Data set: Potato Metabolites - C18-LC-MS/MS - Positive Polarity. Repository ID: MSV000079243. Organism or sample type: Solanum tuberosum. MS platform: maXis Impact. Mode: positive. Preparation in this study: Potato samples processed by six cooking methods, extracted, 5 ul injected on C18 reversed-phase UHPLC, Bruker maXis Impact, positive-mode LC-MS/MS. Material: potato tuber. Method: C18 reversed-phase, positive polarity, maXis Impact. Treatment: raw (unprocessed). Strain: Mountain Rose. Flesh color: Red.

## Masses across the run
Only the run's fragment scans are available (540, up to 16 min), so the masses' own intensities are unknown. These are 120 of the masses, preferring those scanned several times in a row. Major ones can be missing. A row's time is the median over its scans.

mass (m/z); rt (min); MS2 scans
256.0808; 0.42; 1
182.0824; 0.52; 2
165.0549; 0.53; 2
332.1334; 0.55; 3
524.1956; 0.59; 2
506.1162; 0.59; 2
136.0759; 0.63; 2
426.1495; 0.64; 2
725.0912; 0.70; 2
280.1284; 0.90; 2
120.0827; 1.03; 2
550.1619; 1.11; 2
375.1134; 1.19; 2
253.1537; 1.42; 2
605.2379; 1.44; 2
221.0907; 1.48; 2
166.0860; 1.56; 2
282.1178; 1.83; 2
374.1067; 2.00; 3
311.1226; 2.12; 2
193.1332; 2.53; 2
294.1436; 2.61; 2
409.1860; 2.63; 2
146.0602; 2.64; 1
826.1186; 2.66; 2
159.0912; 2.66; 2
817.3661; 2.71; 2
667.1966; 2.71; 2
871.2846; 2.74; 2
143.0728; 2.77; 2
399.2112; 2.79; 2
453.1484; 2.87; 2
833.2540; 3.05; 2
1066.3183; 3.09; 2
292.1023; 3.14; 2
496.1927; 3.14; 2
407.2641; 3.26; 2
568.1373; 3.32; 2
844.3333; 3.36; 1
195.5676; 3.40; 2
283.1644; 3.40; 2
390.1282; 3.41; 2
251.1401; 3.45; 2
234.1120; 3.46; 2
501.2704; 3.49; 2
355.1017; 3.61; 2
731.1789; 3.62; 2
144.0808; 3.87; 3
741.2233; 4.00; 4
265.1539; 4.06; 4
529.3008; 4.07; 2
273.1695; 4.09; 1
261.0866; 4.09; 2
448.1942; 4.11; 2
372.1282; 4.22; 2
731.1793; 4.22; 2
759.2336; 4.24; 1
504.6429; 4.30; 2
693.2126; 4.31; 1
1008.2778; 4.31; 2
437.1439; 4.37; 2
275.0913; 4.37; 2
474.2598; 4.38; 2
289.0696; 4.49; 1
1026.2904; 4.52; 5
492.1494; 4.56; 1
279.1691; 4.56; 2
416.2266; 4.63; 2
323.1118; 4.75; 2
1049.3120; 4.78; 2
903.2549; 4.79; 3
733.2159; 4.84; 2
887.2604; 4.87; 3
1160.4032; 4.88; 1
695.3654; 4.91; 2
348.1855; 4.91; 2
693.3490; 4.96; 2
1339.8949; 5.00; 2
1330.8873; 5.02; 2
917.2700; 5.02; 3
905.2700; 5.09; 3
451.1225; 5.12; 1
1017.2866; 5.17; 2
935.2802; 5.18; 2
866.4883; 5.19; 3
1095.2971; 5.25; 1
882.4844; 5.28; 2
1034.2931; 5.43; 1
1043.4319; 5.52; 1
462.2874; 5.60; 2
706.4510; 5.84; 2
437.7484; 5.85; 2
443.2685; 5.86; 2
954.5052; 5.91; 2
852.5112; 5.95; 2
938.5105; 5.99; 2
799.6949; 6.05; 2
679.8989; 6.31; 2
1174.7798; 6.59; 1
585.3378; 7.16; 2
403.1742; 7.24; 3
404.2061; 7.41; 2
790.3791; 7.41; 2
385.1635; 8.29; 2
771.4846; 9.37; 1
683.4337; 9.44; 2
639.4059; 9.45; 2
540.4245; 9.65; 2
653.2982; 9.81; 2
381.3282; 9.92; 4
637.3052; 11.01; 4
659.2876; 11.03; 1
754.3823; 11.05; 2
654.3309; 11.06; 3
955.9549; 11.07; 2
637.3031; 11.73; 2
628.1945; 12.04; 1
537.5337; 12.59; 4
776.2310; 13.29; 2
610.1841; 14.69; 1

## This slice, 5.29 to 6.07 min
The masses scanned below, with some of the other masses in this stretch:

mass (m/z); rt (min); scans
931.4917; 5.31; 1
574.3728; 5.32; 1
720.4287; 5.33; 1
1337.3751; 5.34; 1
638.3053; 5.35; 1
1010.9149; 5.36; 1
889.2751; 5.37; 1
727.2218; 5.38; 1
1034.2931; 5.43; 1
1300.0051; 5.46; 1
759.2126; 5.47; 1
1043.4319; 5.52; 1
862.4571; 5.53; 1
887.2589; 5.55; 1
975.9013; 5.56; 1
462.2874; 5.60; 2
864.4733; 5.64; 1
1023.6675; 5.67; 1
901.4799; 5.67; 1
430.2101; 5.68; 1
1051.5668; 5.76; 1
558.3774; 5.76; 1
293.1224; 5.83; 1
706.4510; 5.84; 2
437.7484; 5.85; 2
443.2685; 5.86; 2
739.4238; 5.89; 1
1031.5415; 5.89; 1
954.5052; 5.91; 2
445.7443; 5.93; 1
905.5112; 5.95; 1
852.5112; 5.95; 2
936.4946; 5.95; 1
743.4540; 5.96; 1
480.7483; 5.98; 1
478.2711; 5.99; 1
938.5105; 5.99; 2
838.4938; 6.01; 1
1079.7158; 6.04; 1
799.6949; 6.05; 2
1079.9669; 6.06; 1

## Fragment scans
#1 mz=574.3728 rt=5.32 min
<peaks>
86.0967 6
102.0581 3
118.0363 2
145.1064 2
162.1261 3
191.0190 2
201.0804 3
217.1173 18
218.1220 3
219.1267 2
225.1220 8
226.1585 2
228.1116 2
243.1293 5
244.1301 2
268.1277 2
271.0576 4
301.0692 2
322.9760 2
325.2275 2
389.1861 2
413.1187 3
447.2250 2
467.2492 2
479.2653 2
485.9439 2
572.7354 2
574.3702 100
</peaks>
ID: Fragments with one fitting formula: 86.0967 C5H12N+. Often a marker: 86.0967 (leucine or isoleucine immonium); isomers are possible.

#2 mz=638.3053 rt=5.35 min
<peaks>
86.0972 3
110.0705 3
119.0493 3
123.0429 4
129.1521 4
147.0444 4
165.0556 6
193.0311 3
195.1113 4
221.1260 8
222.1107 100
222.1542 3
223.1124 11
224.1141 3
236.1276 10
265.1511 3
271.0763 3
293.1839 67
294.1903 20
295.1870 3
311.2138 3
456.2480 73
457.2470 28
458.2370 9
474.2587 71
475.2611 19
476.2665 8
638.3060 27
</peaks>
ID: Tentatively O=C(CCc1ccc(O)c(O)c1)NCCCCN(CCCNC(=O)CCc1ccc(O)c(O)c1)C(=O)CCc1ccc(O)c(O)c1 (C34H43N3O9, [M+H]+).
Candidates for C34H43N3O9 [M+H]+, with the chance of each: O=C(CCc1ccc(O)c(O)c1)NCCCCN(CCCNC(=O)CCc1ccc(O)c(O)c1)C(=O)CCc1ccc(O)c(O)c1: 58%; other: 42%
Peak assignments: 165.0556: C9H9O3+; 236.1276: C13H18NO3+; 456.2480: C25H34N3O5+; 457.2470: C29H33N2O3+; 458.2370: C22H36NO9+; 474.2587: C25H36N3O6+; 638.3060: C34H44N3O9+ precursor

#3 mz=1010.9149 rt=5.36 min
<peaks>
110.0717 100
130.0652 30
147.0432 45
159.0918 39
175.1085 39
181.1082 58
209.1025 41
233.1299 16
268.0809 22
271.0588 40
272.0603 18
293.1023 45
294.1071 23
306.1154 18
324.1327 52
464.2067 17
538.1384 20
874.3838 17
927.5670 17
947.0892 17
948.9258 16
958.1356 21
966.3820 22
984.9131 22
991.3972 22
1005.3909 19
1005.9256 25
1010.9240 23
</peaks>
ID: Fragments with one fitting formula: 159.0918 C10H11N2+, 130.0652 C9H8N+. Often a marker: 159.0918 (tryptophan immonium), 130.0652 (indole methylene); isomers are possible.

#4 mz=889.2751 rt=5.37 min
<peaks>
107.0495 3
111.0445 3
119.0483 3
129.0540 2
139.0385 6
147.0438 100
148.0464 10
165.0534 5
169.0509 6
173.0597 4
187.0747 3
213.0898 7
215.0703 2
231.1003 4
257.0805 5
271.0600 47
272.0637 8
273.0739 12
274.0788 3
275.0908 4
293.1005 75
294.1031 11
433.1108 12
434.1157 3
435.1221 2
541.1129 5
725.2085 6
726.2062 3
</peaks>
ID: Tentative composition C42H49O21+. Another ion of the same compound would help confirm this.
Peak assignments: 139.0385: C7H7O3+; 147.0438: C9H7O2+; 213.0898: C14H13O2+; 257.0805: C15H13O4+; 271.0600: C15H11O5+; 275.0908: C15H15O5+; 293.1005: C15H17O6+; 433.1108: C21H21O10+; 725.2085: C36H37O16+

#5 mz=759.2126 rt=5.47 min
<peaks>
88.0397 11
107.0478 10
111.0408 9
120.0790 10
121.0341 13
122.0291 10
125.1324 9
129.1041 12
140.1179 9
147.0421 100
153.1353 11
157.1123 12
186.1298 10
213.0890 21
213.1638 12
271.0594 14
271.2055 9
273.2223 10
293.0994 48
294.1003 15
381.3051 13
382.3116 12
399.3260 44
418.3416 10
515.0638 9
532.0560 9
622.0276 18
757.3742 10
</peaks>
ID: Fragments with one fitting formula: 140.1179 C7H14N3+, 125.1324 C9H17+, 88.0397 C3H6NO2+.

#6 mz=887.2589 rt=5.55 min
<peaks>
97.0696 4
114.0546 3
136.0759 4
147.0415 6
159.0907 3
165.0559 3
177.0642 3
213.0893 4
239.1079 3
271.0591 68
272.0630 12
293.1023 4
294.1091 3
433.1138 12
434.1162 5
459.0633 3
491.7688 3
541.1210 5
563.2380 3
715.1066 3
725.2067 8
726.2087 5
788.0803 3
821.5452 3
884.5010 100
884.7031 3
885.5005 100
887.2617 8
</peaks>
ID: Composition C42H47O21+; not identified further. Some main peaks are unassigned, so the spectrum may be mixed.

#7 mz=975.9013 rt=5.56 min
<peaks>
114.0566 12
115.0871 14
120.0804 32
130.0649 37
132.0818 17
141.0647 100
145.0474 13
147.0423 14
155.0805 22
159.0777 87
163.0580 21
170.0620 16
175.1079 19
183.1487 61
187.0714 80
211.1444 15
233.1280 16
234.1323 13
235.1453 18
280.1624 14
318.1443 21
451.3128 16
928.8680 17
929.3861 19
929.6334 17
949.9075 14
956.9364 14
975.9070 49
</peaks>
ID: Fragments with one fitting formula: 132.0818 C9H10N+, 130.0649 C9H8N+, 120.0804 C8H10N+, 115.0871 C5H11N2O+. Often a marker: 130.0649 (indole methylene), 120.0804 (phenylalanine immonium); isomers are possible.

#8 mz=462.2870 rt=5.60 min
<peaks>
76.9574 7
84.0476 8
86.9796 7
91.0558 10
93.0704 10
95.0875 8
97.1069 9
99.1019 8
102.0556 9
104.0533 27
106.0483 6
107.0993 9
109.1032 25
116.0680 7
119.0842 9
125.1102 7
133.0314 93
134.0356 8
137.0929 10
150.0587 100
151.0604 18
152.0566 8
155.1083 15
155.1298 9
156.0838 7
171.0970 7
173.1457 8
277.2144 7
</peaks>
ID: Tentative composition C23H44NO6S+. This scan alone may not settle the call.
Peak assignments: 93.0704: C7H9+; 102.0556: C4H8NO2+; 104.0533: C4H10NS+; 133.0314: C5H9O2S+; 150.0587: C5H12NO2S+; 156.0838: C8H14NS+

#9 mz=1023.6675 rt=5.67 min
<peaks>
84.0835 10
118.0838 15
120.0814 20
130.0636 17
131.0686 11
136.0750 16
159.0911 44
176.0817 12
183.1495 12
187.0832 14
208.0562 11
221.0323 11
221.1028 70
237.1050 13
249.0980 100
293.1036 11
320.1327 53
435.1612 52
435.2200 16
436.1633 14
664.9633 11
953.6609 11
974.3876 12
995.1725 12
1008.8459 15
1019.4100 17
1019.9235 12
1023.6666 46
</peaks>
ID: Fragments with one fitting formula: 159.0911 C10H11N2+, 120.0814 C8H10N+. Often a marker: 159.0911 (tryptophan immonium), 120.0814 (phenylalanine immonium); isomers are possible.

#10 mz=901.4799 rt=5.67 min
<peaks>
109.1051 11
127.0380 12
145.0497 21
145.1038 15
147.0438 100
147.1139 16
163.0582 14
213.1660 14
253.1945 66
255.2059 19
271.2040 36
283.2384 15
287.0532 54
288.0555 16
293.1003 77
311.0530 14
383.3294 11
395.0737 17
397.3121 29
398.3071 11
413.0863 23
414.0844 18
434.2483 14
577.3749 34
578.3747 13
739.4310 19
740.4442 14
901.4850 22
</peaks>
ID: Composition C45H73O18+; not identified further. This scan alone may not settle the call.

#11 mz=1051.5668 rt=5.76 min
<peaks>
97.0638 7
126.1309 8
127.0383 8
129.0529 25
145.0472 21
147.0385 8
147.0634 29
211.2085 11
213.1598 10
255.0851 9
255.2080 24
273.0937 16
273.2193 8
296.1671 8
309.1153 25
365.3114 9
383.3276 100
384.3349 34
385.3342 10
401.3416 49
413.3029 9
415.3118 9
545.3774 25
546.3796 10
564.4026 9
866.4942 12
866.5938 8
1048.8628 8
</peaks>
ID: Composition C51H87O22+; not identified further. This scan alone may not settle the call.

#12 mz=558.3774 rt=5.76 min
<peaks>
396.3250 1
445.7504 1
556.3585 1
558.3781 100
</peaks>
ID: Tentative composition C33H52NO6+. This scan alone may not settle the call.

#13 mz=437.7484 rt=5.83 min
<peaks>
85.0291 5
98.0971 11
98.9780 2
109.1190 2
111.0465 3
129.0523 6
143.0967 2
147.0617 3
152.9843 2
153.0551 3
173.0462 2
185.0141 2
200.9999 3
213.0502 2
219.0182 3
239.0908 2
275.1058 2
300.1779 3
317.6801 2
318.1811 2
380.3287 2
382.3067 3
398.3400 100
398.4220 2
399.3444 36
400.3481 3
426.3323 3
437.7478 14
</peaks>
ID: Fragments with one fitting formula: 98.0971 C6H12N+, 85.0291 C4H5O2+.

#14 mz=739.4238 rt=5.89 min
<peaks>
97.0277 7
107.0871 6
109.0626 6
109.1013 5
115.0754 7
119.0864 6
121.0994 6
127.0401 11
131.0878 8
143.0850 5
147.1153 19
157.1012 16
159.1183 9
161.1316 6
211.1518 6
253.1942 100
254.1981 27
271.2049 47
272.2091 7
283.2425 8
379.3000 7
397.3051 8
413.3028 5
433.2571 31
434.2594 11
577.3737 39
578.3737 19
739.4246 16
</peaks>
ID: [M+H-H2O]+ of C39H64O14; a weak lead is CC(CCC1(O)OC2CC3C4CC=C5CC(OC6OC(CO)C(O)C(O)C6O)CCC5(C)C4CCC3(C)C2C1C)COC1OC(CO)C(O)C(O)C1O or something close to it.
Candidates, with the chance of each: CC(CCC1(O)OC2CC3C4CC=C5CC(OC6OC(CO)C(O)C(O)C6O)CCC5(C)C4CCC3(C)C2C1C)COC1OC(CO)C(O)C(O)C1O as [M+H-H2O]+: 13%; Funkioside C, CC1CCC2(OC1)OC1CC3C4CC=C5CC(OC6OC(CO)C(OC7OC(CO)C(O)C(O)C7O)C(O)C6O)CCC5(C)C4CCC3(C)C1C2C as [M+H]+: 13%; Melongoside F, CC1CCC2(OC1)OC1CC3C4CC=C5CC(OC6OC(CO)C(O)C(O)C6OC6OC(CO)C(O)C(O)C6O)CCC5(C)C4CCC3(C)C1C2C as [M+H]+: 7%; CC1CCC2(OC1)OC1CC3C4CC=C5CC(OC6OC(CO)C(O)C(OC7OC(CO)C(O)C(O)C7O)C6O)CCC5(C)C4CCC3(C)C1C2C as [M+H]+: 4%; other: 63%
Peak assignments: 97.0277: C5H5O2+; 109.1013: C8H13+; 115.0754: C6H11O2+; 119.0864: C9H11+; 143.0850: C11H11+; 157.1012: C12H13+; 161.1316: C12H17+; 253.1942: C19H25+; 271.2049: C19H27O+; 283.2425: C21H31+; 379.3000: C27H39O+; 413.3028: C27H41O3+; 433.2571: C25H37O6+; 577.3737: C33H53O8+; 739.4246: C39H63O13+ precursor

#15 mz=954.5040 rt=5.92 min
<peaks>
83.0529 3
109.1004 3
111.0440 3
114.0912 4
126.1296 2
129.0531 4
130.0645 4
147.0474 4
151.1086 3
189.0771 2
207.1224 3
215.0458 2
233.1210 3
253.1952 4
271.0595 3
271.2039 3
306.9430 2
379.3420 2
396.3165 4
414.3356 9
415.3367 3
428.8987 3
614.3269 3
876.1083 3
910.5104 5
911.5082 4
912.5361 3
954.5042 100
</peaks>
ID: Composition C48H76NO18+; not identified further. This scan alone may not settle the call.

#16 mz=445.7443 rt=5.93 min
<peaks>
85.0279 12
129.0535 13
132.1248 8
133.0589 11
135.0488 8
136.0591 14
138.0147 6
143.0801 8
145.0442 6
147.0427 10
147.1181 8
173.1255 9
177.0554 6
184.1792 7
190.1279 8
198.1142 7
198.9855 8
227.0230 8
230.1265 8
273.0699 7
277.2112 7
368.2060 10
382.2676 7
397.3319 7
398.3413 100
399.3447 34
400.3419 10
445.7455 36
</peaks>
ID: Fragments with one fitting formula: 85.0279 C4H5O2+.

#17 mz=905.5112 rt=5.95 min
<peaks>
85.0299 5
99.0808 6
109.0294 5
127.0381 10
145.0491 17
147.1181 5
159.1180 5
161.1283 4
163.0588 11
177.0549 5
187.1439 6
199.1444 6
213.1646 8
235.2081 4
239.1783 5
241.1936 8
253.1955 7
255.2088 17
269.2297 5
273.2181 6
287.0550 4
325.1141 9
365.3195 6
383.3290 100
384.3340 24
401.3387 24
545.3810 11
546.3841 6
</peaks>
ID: Likely formula C45H76O18 ([M+H]+, ion C45H77O18+). Class: Steroids and steroid derivatives.
Peak assignments: 99.0808: C6H11O+; 127.0381: C6H7O3+; 145.0491: C6H9O4+; 177.0549: C10H9O3+; 213.1646: C16H21+; 239.1783: C18H23+; 253.1955: C19H25+; 287.0550: C15H11O6+; 325.1141: C12H21O10+; 365.3195: C27H41+; 383.3290: C27H43O+; 545.3810: C33H53O6+

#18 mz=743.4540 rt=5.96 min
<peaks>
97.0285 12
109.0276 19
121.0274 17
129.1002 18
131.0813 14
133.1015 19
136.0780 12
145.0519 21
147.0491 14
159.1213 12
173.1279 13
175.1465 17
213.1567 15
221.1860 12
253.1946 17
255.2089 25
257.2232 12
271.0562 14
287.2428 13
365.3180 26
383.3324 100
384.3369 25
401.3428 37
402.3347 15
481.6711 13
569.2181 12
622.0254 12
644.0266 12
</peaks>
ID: Fragments with one fitting formula: 133.1015 C10H13+, 131.0813 C5H11N2O2+.

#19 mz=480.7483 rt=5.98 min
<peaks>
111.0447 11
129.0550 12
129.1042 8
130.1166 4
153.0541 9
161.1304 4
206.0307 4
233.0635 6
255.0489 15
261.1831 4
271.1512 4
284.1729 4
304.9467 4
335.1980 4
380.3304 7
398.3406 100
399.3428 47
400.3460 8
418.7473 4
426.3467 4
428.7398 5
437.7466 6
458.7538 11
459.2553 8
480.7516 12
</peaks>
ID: Fragments with one fitting formula: 129.0550 C6H9O3+, 111.0447 C6H7O2+.

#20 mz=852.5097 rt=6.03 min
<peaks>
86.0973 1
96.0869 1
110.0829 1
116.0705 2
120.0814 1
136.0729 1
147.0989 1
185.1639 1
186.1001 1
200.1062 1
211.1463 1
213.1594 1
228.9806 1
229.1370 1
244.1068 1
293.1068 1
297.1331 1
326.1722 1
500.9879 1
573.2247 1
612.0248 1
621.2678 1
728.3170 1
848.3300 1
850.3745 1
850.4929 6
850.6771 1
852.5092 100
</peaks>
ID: Fragments with one fitting formula: 120.0814 C8H10N+, 116.0705 C5H10NO2+, 86.0973 C5H12N+. Often a marker: 120.0814 (phenylalanine immonium), 86.0973 (leucine or isoleucine immonium); isomers are possible.

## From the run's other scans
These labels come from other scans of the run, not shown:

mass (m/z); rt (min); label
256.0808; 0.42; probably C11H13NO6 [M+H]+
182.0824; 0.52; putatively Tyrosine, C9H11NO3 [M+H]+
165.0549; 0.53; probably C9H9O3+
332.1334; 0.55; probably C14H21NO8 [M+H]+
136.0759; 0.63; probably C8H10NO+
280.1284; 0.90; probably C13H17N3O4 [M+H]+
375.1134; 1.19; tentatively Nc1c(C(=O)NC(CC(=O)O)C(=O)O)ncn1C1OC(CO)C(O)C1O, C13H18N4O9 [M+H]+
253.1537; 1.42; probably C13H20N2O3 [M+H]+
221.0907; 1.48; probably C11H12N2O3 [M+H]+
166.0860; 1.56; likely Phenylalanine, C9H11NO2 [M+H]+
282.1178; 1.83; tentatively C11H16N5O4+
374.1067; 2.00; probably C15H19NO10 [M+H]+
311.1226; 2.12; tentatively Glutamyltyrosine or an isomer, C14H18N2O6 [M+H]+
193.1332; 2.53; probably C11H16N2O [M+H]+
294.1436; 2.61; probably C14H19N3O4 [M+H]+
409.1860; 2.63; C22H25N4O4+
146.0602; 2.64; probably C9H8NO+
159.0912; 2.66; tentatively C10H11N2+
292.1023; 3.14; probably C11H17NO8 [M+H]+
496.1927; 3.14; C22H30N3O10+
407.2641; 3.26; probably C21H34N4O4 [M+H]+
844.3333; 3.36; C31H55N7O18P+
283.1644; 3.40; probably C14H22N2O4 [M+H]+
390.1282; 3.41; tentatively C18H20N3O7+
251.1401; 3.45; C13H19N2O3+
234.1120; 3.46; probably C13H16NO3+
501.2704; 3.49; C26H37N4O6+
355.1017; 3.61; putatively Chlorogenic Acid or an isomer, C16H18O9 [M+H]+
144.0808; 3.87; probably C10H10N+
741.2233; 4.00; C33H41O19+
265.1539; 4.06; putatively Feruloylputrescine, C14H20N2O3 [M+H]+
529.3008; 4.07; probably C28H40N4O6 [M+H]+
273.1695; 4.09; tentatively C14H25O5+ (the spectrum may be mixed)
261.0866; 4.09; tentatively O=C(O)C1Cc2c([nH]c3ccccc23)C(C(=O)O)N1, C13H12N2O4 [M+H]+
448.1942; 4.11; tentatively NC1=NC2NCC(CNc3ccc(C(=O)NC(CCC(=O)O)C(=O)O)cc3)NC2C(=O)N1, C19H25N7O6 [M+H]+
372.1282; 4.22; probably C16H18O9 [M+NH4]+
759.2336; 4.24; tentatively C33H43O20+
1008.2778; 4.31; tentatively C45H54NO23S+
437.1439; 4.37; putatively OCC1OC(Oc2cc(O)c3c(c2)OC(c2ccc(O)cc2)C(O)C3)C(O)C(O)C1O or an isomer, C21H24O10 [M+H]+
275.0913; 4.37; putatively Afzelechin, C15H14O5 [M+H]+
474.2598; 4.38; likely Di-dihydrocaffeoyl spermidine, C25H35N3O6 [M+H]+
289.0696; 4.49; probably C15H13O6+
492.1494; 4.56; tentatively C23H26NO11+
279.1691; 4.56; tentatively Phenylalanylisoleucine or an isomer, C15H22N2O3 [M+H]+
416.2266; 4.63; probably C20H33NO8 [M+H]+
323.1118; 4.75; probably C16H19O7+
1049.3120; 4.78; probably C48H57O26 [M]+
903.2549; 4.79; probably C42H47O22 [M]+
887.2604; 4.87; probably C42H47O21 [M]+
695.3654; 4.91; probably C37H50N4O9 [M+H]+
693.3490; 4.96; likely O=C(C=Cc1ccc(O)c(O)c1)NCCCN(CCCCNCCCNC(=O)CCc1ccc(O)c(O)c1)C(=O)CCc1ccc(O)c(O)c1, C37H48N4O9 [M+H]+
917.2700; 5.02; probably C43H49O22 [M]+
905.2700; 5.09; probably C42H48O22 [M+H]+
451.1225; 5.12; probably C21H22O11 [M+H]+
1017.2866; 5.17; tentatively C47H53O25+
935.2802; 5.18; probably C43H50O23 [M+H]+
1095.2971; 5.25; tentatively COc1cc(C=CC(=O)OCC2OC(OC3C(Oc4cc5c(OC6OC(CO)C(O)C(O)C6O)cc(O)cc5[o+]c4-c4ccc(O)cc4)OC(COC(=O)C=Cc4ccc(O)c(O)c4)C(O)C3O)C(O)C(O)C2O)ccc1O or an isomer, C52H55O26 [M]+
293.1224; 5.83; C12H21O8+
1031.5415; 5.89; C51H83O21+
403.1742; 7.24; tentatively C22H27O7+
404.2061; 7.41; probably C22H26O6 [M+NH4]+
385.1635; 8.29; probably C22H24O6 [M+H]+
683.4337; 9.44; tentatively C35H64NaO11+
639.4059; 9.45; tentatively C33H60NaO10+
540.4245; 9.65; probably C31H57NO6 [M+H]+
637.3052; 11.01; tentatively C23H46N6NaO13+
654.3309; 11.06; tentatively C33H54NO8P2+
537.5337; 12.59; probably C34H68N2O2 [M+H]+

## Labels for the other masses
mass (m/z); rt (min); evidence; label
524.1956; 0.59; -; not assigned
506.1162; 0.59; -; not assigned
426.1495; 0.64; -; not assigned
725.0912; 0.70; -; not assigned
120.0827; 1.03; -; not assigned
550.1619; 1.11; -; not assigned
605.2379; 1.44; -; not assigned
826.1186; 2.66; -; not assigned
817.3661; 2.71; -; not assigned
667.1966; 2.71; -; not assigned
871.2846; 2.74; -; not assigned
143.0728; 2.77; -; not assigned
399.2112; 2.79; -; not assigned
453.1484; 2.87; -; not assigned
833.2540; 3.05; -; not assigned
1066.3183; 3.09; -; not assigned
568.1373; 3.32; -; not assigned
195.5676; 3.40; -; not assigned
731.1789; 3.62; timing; probably [2M+Na]+ of the molecule that gives 355.1017 (putatively Chlorogenic Acid or an isomer)
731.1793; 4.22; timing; probably [2M+Na]+ of the molecule that gives 372.1282 (C16H18O9)
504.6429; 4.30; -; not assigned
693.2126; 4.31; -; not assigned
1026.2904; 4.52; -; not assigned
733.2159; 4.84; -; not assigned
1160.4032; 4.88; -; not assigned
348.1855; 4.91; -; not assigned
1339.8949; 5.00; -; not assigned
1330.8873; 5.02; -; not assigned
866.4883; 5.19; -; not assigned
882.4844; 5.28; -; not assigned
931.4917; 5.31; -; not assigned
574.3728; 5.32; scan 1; not assigned
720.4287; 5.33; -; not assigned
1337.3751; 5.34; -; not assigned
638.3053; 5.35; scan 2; tentatively O=C(CCc1ccc(O)c(O)c1)NCCCCN(CCCNC(=O)CCc1ccc(O)c(O)c1)C(=O)CCc1ccc(O)c(O)c1, C34H43N3O9 [M+H]+
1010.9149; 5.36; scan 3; not assigned
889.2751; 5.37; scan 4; tentatively C42H49O21+
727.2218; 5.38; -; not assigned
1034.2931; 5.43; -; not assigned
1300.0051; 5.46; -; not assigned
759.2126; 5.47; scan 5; not assigned
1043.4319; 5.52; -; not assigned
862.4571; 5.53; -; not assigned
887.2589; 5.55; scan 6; probably C42H47O21+ (the spectrum may be mixed)
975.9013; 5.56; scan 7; not assigned
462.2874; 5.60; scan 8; tentatively C23H44NO6S+
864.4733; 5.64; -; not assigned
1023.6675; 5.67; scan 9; not assigned
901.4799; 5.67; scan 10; probably C45H73O18+
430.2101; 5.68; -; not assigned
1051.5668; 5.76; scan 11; probably C51H87O22+
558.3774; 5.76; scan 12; tentatively C33H52NO6+
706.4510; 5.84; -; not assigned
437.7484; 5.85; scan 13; not assigned
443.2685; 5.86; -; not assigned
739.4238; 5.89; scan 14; tentatively CC(CCC1(O)OC2CC3C4CC=C5CC(OC6OC(CO)C(O)C(O)C6O)CCC5(C)C4CCC3(C)C2C1C)COC1OC(CO)C(O)C(O)C1O or an isomer, C39H64O14 [M+H-H2O]+
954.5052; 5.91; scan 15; probably C48H76NO18+
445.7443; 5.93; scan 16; not assigned
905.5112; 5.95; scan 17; probably C45H76O18 [M+H]+
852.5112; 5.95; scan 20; not assigned
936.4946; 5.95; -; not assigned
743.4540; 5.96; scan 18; not assigned
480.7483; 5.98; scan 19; not assigned
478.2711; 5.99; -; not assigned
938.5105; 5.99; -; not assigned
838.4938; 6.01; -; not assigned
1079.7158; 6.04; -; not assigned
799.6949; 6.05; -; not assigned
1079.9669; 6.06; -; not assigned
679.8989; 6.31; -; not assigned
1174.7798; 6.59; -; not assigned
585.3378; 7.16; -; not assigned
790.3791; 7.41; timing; probably [2M+NH4]+ of the molecule that gives 404.2061 (C22H26O6)
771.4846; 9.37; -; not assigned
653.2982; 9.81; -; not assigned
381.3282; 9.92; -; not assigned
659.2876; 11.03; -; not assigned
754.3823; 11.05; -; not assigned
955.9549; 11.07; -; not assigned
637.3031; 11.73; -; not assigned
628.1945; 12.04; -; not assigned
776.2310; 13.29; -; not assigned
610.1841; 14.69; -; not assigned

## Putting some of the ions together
- At 3.61 min, 2 masses probably come from one molecule, putatively Chlorogenic Acid or an isomer (C16H18O9): 355.1017 [M+H]+ and 731.1789 [2M+Na]+.
- At 4.22 min, 2 masses probably come from one molecule, C16H18O9: 372.1282 [M+NH4]+ and 731.1793 [2M+Na]+.
- At 7.41 min, 2 masses probably come from one molecule, C22H26O6: 404.2061 [M+NH4]+ and 790.3791 [2M+NH4]+.